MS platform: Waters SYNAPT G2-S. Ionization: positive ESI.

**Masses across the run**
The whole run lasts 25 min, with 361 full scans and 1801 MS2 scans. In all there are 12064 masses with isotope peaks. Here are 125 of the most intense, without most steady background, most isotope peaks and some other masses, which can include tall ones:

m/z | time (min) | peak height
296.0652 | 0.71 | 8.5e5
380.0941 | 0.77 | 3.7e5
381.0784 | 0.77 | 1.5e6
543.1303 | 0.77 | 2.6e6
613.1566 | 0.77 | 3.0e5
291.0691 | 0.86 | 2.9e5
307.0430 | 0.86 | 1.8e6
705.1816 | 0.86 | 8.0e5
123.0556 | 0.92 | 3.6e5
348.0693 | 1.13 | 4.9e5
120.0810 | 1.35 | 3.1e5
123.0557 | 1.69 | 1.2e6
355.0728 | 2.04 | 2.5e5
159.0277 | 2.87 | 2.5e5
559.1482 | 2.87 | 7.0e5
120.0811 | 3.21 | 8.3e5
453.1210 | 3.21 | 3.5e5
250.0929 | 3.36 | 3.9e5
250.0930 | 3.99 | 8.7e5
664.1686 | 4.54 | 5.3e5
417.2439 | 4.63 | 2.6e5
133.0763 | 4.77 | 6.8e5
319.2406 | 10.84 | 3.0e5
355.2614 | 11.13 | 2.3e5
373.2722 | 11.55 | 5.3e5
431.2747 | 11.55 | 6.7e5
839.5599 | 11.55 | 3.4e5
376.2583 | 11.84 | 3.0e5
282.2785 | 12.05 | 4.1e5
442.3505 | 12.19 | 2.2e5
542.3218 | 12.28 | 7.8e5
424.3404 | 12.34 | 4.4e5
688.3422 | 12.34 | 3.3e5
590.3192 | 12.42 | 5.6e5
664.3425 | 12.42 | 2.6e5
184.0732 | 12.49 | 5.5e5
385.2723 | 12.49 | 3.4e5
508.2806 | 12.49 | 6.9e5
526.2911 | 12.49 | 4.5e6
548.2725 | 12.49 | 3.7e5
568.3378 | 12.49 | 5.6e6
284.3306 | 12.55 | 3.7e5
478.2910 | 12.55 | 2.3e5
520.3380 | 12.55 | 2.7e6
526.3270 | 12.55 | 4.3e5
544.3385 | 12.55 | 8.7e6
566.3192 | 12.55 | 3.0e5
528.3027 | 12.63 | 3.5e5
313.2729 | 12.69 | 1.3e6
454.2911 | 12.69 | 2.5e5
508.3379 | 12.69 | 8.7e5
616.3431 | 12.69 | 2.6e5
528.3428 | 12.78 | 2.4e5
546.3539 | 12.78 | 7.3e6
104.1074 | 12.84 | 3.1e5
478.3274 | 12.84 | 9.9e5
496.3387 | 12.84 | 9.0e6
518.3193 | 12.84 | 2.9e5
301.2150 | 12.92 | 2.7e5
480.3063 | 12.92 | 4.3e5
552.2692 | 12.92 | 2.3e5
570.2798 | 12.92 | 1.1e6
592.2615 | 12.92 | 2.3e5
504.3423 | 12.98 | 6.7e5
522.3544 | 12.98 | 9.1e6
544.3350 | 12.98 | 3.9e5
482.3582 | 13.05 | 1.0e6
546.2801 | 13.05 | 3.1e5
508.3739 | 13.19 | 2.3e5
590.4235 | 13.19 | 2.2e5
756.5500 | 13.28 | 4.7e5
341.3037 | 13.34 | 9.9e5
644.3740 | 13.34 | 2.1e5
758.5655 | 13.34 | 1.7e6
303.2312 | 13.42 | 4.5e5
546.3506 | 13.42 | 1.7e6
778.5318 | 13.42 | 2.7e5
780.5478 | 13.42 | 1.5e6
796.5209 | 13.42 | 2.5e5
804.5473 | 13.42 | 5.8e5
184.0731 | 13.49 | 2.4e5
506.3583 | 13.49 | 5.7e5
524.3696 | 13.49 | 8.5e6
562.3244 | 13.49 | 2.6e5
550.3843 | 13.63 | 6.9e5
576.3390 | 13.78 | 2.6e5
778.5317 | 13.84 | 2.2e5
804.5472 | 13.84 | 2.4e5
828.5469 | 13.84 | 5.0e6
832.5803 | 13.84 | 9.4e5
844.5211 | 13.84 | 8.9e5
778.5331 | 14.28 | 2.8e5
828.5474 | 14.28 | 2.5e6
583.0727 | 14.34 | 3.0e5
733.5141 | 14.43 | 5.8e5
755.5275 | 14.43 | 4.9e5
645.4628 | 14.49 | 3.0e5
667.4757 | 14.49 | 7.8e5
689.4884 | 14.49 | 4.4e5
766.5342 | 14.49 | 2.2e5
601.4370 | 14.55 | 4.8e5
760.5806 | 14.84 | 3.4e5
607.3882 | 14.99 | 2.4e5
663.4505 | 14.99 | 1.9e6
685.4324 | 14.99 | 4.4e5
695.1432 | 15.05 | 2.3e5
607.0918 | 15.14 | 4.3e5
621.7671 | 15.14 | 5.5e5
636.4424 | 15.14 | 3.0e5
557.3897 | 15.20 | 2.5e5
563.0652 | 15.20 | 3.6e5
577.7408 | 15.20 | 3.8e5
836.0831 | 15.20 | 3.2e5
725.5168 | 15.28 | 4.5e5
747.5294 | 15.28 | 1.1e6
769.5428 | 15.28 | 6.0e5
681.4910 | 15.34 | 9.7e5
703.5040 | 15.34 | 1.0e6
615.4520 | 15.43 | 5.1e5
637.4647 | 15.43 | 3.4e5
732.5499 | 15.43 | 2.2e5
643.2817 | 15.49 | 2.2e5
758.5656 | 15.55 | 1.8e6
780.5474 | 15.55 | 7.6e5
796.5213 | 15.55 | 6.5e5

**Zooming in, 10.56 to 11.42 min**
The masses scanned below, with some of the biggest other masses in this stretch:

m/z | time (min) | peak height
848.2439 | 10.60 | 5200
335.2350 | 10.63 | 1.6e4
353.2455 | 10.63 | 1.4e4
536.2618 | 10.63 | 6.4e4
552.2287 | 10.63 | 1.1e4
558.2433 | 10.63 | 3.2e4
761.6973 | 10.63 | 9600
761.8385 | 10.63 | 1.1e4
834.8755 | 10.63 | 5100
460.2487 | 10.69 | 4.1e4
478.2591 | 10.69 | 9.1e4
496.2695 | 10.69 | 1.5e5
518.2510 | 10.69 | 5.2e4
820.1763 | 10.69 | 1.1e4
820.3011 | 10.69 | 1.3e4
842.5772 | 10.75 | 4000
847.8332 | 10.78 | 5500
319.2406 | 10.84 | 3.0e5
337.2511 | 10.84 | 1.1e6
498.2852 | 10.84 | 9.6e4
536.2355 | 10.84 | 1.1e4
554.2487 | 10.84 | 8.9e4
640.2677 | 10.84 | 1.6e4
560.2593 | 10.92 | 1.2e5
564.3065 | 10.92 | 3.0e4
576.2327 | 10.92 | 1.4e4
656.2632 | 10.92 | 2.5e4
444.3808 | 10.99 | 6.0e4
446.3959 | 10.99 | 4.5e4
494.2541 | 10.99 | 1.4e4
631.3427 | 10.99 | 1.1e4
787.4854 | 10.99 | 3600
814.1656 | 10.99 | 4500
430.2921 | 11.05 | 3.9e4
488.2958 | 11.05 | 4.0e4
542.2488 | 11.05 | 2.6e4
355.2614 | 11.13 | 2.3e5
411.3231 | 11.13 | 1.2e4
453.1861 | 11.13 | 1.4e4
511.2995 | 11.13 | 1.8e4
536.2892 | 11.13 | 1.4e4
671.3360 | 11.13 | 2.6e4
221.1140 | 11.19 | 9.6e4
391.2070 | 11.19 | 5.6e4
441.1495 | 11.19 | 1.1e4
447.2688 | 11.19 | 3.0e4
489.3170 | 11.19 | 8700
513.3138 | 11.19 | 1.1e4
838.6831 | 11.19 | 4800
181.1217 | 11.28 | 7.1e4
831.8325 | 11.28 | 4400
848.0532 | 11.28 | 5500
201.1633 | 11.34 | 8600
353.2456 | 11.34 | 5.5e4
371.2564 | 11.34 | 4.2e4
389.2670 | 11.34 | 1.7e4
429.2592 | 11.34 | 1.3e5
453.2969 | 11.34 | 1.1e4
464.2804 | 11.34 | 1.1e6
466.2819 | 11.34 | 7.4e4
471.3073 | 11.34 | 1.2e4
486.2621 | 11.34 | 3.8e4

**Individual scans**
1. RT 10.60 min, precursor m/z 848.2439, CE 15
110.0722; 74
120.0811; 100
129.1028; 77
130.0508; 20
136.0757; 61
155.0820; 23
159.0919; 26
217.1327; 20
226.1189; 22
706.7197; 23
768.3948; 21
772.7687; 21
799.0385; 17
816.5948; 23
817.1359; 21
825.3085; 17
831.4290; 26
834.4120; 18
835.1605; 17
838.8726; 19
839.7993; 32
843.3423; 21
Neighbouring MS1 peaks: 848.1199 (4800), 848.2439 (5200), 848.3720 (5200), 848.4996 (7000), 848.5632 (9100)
Small ions: 159.0919 C10H11N2+, 130.0508 C5H8NO3+, 129.1028 C6H13N2O+, 120.0811 C8H10N+. The spectrum may be mixed.

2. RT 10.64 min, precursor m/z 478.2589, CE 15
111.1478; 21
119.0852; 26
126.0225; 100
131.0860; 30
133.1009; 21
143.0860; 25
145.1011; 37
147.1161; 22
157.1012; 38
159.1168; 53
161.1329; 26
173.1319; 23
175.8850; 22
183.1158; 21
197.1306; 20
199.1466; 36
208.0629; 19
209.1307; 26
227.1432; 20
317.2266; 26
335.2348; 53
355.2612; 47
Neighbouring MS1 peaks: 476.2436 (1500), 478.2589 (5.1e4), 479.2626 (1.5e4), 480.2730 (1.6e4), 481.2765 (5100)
The ion is C26H40NO5S+. Confidence 0.95. Class: Steroids and steroid derivatives.
Peaks: 119.0852 C9H11+; 126.0225 C2H8NO3S+; 131.0860 C10H11+; 133.1009 C10H13+; 143.0860 C11H11+; 145.1011 C11H13+; 147.1161 C11H15+; 157.1012 C12H13+; 159.1168 C12H15+; 161.1329 C12H17+; 173.1319 C13H17+; 208.0629 C7H14NO4S+; 227.1432 C16H19O+; 317.2266 C24H29+

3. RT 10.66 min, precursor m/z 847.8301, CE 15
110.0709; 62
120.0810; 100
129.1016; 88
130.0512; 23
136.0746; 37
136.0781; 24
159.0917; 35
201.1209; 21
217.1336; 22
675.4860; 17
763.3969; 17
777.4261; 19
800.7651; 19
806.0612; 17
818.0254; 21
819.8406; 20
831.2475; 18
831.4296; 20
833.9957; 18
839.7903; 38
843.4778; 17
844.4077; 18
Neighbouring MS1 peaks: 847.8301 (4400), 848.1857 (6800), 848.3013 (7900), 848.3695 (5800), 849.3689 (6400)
Small ions: 159.0917 C10H11N2+, 120.0810 C8H10N+, 110.0709 C5H8N3+. The spectrum may be mixed.

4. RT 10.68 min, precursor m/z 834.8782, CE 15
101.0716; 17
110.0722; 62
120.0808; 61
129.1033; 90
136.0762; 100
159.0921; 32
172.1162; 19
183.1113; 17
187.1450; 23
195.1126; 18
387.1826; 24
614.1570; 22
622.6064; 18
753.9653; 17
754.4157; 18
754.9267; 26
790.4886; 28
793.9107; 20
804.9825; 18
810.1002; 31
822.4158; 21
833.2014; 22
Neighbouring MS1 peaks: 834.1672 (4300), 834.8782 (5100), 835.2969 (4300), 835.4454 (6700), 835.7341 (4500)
Small ions: 159.0921 C10H11N2+, 136.0762 C8H10NO+, 129.1033 C6H13N2O+, 120.0808 C8H10N+, 101.0716 C4H9N2O+. The spectrum may be mixed.

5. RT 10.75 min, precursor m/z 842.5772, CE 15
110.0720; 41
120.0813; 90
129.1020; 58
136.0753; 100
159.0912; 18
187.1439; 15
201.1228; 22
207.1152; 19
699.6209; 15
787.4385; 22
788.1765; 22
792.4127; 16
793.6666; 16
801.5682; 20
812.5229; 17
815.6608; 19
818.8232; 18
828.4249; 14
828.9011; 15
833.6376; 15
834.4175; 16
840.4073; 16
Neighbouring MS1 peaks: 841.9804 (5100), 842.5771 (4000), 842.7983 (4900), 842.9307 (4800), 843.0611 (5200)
Small ions: 159.0912 C10H11N2+, 120.0813 C8H10N+. The spectrum may be mixed.

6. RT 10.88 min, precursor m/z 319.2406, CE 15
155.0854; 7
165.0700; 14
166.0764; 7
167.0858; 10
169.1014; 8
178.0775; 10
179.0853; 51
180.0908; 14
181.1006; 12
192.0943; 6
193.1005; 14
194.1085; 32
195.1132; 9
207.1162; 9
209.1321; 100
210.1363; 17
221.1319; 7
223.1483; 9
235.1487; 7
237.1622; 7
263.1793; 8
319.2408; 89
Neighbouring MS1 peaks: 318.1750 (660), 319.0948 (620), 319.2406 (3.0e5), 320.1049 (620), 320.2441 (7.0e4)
Candidate ion formulas, none certain: C24H31+ 0.81. If C24H31+: assigned product ions: 263.1793 C20H23+, 235.1487 C18H19+, 223.1483 C17H19+, 221.1319 C17H17+, 209.1321 C16H17+, 207.1162 C16H15+, 193.1005 C15H13+, 181.1006 C14H13+, 179.0853 C14H11+, 169.1014 C13H13+, 167.0858 C13H11+, 165.0700 C13H9+, 155.0854 C12H11+.

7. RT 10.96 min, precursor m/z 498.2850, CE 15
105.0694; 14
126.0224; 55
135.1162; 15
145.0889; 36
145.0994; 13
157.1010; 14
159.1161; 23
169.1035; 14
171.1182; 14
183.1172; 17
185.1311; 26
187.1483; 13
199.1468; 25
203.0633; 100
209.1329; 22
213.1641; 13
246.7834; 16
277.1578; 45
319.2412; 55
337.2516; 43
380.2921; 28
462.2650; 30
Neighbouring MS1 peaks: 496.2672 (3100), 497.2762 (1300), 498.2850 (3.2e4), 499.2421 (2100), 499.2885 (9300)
The ion is C26H44NO6S+. Confidence 0.91.
Peaks: 105.0694 C8H9+; 126.0224 C2H8NO3S+; 135.1162 C10H15+; 145.0889 C10H11N+•; 157.1010 C12H13+; 159.1161 C12H15+; 183.1172 C14H15+; 187.1483 C14H19+; 209.1329 C16H17+; 213.1641 C16H21+; 319.2412 C24H31+; 337.2516 C24H33O+; 380.2921 C23H40O4+•

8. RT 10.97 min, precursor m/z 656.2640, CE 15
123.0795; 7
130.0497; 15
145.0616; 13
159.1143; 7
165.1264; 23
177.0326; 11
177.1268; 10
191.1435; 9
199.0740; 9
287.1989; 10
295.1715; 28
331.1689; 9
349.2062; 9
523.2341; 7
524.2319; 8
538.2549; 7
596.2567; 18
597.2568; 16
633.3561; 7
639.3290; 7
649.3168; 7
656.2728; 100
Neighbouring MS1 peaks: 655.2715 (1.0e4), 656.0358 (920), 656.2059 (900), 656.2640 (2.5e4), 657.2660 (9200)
Small ions: 130.0497 C5H8NO3+.

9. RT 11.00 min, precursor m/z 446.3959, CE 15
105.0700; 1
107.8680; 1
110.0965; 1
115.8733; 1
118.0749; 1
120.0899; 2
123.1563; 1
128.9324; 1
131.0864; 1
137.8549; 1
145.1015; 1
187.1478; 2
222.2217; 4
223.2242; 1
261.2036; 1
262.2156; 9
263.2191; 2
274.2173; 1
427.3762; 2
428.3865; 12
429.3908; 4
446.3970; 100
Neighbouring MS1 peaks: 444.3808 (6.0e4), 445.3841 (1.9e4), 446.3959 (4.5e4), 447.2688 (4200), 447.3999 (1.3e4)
Ion formula probably C29H52NO2+. A better scan would help confirm this.

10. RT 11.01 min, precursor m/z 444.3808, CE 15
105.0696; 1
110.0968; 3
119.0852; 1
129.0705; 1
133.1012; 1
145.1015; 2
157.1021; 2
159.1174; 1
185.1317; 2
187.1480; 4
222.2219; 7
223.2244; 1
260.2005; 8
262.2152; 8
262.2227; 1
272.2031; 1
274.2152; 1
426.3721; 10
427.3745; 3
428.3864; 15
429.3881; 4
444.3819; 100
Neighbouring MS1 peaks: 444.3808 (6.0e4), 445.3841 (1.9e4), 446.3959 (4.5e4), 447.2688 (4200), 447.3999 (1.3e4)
Precursor loses H2O to 426.3721. Small ions: 159.1174 C12H15+, 157.1021 C12H13+, 145.1015 C11H13+, 133.1012 C10H13+, 129.0705 C10H9+, 119.0852 C9H11+, 110.0968 C7H12N+, 105.0696 C8H9+.

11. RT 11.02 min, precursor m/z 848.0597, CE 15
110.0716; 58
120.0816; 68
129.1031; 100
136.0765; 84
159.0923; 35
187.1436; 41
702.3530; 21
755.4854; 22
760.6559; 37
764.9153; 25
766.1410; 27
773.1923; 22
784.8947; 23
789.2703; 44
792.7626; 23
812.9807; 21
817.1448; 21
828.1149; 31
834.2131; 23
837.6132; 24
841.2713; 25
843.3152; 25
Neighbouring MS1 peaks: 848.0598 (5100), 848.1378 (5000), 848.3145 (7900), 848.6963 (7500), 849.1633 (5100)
Small ions: 136.0765 C8H10NO+, 129.1031 C6H13N2O+, 120.0816 C8H10N+. The spectrum may be mixed.

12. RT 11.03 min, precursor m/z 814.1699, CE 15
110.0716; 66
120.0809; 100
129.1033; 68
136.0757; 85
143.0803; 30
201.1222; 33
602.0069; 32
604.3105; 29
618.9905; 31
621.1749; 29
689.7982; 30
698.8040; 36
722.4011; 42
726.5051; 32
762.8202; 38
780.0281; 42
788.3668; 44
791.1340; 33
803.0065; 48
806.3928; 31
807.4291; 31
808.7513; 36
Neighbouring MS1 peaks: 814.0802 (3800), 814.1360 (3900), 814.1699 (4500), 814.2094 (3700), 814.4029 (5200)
Small ions: 129.1033 C6H13N2O+, 120.0809 C8H10N+. The spectrum may be mixed.

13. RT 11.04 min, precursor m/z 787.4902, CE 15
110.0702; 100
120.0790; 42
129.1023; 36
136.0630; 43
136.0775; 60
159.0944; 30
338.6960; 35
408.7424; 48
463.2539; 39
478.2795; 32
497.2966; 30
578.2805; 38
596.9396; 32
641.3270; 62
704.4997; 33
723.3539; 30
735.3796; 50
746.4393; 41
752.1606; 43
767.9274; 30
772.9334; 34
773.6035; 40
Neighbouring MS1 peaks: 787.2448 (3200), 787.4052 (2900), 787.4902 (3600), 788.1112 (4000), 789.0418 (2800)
Unknown. The spectrum may be mixed.

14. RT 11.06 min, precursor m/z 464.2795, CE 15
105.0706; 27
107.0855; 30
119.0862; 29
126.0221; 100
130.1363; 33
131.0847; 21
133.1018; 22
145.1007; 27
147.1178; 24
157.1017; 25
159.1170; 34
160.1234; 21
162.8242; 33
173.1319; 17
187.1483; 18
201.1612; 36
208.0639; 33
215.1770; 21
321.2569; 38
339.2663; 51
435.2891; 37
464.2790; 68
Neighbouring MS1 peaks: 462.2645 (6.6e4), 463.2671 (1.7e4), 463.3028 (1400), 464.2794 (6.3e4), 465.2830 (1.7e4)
Small ions: 159.1170 C12H15+, 157.1017 C12H13+, 147.1178 C11H15+, 145.1007 C11H13+, 133.1018 C10H13+, 119.0862 C9H11+, 107.0855 C8H11+, 105.0706 C8H9+.

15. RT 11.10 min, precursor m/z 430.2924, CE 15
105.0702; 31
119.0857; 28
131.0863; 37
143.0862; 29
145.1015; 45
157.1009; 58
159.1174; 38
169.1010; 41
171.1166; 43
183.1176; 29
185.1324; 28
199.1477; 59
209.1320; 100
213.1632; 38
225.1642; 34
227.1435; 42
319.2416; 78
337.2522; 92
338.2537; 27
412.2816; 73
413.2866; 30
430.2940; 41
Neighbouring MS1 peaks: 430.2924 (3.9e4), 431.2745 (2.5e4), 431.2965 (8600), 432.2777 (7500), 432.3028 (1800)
The ion is C26H40NO4+. Confidence 1.00. Class: Steroids and steroid derivatives.
Peaks: 105.0702 C8H9+; 119.0857 C9H11+; 131.0863 C10H11+; 143.0862 C11H11+; 145.1015 C11H13+; 157.1009 C12H13+; 159.1174 C12H15+; 169.1010 C13H13+; 171.1166 C13H15+; 183.1176 C14H15+; 185.1324 C14H17+; 199.1477 C15H19+; 209.1320 C16H17+; 213.1632 C16H21+; 225.1642 C17H21+; 227.1435 C16H19O+; 319.2416 C24H31+; 337.2522 C24H33O+; 430.2940 precursor

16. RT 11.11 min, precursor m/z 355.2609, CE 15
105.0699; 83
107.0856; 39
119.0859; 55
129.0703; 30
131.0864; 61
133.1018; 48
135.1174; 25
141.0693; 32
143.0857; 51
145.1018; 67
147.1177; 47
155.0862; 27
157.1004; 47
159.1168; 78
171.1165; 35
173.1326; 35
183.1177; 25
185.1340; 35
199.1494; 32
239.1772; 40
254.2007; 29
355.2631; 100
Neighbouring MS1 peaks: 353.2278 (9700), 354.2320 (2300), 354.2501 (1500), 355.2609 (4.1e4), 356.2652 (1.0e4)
The ion is C24H35O2+. Confidence 0.99.
Peaks: 105.0699 C8H9+; 107.0856 C8H11+; 119.0859 C9H11+; 129.0703 C10H9+; 131.0864 C10H11+; 133.1018 C10H13+; 135.1174 C10H15+; 141.0693 C11H9+; 143.0857 C11H11+; 145.1018 C11H13+; 147.1177 C11H15+; 155.0862 C12H11+; 159.1168 C12H15+; 171.1165 C13H15+; 173.1326 C13H17+; 183.1177 C14H15+; 199.1494 C15H19+; 355.2631 precursor

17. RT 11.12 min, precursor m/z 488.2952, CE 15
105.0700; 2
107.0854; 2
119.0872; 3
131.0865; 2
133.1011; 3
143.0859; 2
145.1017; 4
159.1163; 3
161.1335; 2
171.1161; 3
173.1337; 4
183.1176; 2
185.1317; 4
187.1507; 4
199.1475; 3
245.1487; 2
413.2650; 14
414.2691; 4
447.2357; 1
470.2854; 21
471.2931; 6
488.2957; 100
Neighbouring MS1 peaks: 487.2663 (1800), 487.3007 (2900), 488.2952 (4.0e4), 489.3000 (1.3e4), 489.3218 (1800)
Ion formula probably C26H43NNaO6+. Confidence 0.80.
Peaks: 105.0700 C8H9+; 107.0854 C8H11+; 131.0865 C10H11+; 133.1011 C10H13+; 143.0859 C11H11+; 145.1017 C11H13+; 159.1163 C12H15+; 161.1335 C12H17+; 171.1161 C13H15+; 173.1337 C13H17+; 183.1176 C14H15+; 185.1317 C14H17+; 199.1475 C15H19+; 413.2650 C24H38NaO4+; 488.2957 precursor

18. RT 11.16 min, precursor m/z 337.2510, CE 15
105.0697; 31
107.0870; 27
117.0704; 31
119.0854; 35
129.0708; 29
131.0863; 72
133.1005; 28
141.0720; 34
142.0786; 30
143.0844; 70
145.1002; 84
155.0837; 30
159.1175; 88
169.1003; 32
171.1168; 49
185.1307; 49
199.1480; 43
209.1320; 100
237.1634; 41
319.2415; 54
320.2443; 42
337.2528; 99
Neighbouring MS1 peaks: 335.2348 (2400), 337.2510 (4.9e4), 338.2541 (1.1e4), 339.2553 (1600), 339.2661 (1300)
Ion formula probably C24H33O+.

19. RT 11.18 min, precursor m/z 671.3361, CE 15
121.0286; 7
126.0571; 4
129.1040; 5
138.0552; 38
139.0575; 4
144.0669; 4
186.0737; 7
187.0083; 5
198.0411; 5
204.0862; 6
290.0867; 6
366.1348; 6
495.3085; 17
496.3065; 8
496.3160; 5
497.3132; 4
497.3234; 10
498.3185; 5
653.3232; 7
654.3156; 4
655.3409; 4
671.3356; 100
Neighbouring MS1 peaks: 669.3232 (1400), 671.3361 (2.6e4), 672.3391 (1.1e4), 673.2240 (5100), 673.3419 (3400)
Precursor loses NH3 to 654.3156, C6H8O6 to 495.3085.

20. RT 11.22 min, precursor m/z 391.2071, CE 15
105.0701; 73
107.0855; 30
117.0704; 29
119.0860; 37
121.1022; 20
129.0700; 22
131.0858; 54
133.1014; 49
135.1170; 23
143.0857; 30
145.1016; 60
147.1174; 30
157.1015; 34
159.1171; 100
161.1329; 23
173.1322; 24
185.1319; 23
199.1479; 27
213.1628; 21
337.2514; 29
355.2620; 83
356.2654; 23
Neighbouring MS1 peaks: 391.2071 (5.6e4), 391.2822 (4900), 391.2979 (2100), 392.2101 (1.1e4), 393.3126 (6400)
Small ions: 173.1322 C13H17+, 161.1329 C12H17+, 159.1171 C12H15+, 157.1015 C12H13+, 147.1174 C11H15+, 145.1016 C11H13+, 143.0857 C11H11+, 135.1170 C10H15+, 133.1014 C10H13+, 131.0858 C10H11+, 129.0700 C10H9+, 121.1022 C9H13+, 119.0860 C9H11+, 117.0704 C9H9+, 107.0855 C8H11+, 105.0701 C8H9+.

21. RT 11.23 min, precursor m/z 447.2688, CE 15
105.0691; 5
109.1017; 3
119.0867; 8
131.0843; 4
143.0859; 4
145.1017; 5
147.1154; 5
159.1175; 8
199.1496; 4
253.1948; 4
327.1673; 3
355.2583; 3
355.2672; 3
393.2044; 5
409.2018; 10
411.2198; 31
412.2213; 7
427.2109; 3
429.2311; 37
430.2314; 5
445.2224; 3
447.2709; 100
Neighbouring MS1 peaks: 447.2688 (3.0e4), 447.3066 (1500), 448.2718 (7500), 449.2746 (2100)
Small ions: 159.1175 C12H15+, 145.1017 C11H13+, 143.0859 C11H11+, 119.0867 C9H11+, 109.1017 C8H13+, 105.0691 C8H9+.

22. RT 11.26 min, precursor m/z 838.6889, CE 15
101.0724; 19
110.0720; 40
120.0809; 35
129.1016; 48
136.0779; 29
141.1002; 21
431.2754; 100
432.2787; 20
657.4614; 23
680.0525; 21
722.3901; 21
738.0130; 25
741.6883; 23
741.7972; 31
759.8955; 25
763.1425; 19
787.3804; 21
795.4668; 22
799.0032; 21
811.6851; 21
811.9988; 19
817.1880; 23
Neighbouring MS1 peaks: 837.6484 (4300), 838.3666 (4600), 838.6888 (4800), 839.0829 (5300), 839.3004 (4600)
Ion formula probably C53H92NO6+. Some main peaks are unassigned, so the spectrum may be mixed. The spectrum may be mixed.

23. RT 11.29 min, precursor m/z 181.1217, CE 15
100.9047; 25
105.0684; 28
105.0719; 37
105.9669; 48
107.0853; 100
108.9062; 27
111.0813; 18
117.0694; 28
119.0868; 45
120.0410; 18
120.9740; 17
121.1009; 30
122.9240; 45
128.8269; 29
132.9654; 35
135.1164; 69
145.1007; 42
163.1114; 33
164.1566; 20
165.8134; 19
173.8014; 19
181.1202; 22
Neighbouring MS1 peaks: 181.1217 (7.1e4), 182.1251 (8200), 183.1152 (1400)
The ion is C11H17O2+. Some main peaks are unassigned, so the spectrum may be mixed.

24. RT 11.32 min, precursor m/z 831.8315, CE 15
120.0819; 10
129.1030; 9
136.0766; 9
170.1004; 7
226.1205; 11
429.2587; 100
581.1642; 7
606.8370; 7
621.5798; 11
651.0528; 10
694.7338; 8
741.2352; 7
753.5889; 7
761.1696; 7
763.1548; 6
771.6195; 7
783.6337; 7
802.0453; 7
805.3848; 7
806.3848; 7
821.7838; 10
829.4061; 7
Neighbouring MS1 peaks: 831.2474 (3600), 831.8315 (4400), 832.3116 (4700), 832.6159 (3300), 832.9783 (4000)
Small ions: 136.0766 C8H10NO+, 129.1030 C6H13N2O+, 120.0819 C8H10N+. The spectrum may be mixed.

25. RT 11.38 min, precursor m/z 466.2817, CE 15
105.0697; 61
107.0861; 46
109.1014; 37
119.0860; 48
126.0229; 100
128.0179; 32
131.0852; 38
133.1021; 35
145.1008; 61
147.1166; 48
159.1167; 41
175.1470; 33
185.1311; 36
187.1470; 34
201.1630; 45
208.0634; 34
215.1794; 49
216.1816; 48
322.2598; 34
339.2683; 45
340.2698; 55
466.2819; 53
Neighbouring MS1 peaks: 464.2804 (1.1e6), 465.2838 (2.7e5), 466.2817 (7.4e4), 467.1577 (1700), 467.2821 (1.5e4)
Small ions: 159.1167 C12H15+, 147.1166 C11H15+, 145.1008 C11H13+, 133.1021 C10H13+, 131.0852 C10H11+, 119.0860 C9H11+, 109.1014 C8H13+, 107.0861 C8H11+, 105.0697 C8H9+.

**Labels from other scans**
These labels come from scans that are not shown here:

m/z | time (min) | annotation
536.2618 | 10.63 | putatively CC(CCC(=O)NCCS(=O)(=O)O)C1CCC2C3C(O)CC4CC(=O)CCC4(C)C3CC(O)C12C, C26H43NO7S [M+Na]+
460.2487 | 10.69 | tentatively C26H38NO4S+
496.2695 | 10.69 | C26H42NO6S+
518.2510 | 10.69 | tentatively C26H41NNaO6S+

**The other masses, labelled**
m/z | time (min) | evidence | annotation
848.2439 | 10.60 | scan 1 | unknown
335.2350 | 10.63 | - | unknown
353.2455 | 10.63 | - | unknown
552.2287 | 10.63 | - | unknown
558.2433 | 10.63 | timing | probably [M+2Na-H]+ of the molecule that gives 536.2618 (C26H43NO7S)
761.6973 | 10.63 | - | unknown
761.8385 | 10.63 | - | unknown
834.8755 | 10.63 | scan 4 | unknown
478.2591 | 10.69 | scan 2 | C26H40NO5S+
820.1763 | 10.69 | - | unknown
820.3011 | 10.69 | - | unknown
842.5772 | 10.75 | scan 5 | unknown
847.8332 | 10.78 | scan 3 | unknown
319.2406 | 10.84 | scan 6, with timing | probably an in-source fragment of the molecule that gives 337.2511 (tentatively C24H33O+)
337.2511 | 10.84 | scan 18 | tentatively C24H33O+
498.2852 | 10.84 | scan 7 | C26H44NO6S+
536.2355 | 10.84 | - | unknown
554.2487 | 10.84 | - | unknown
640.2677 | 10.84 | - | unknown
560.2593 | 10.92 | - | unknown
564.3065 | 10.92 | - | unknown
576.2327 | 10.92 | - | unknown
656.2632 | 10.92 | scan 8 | unknown
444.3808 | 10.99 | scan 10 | unknown
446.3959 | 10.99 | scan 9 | tentatively C29H52NO2+
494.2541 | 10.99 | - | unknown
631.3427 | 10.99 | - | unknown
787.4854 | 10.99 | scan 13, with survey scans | probably an isotope peak of 787.1428
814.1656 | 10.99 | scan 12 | unknown
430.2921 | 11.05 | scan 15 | C26H40NO4+
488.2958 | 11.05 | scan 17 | tentatively C26H43NNaO6+
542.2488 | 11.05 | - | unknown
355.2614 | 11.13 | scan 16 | C24H35O2+
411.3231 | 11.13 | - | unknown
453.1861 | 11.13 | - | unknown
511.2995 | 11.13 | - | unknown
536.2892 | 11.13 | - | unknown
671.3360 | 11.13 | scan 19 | unknown
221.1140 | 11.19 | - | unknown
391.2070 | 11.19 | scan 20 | unknown
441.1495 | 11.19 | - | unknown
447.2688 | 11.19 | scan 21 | unknown
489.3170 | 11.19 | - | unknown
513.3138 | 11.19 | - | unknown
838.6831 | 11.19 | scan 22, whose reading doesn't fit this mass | unknown
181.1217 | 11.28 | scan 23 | probably C11H17O2+ (the spectrum may be mixed)
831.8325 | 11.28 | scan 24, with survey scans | probably an isotope peak of 831.5111
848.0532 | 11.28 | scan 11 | unknown
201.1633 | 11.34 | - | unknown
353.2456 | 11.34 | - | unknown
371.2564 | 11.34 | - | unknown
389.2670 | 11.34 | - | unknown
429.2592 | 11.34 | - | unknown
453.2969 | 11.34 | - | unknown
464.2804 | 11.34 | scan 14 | unknown
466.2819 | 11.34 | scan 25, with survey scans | probably an isotope peak of 464.2804
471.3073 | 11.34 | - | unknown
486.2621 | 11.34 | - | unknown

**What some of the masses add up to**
- At 10.63 min, 2 masses probably come from one molecule, putatively CC(CCC(=O)NCCS(=O)(=O)O)C1CCC2C3C(O)CC4CC(=O)CCC4(C)C3CC(O)C12C (C26H43NO7S): 536.2618 [M+Na]+ and 558.2433 [M+2Na-H]+.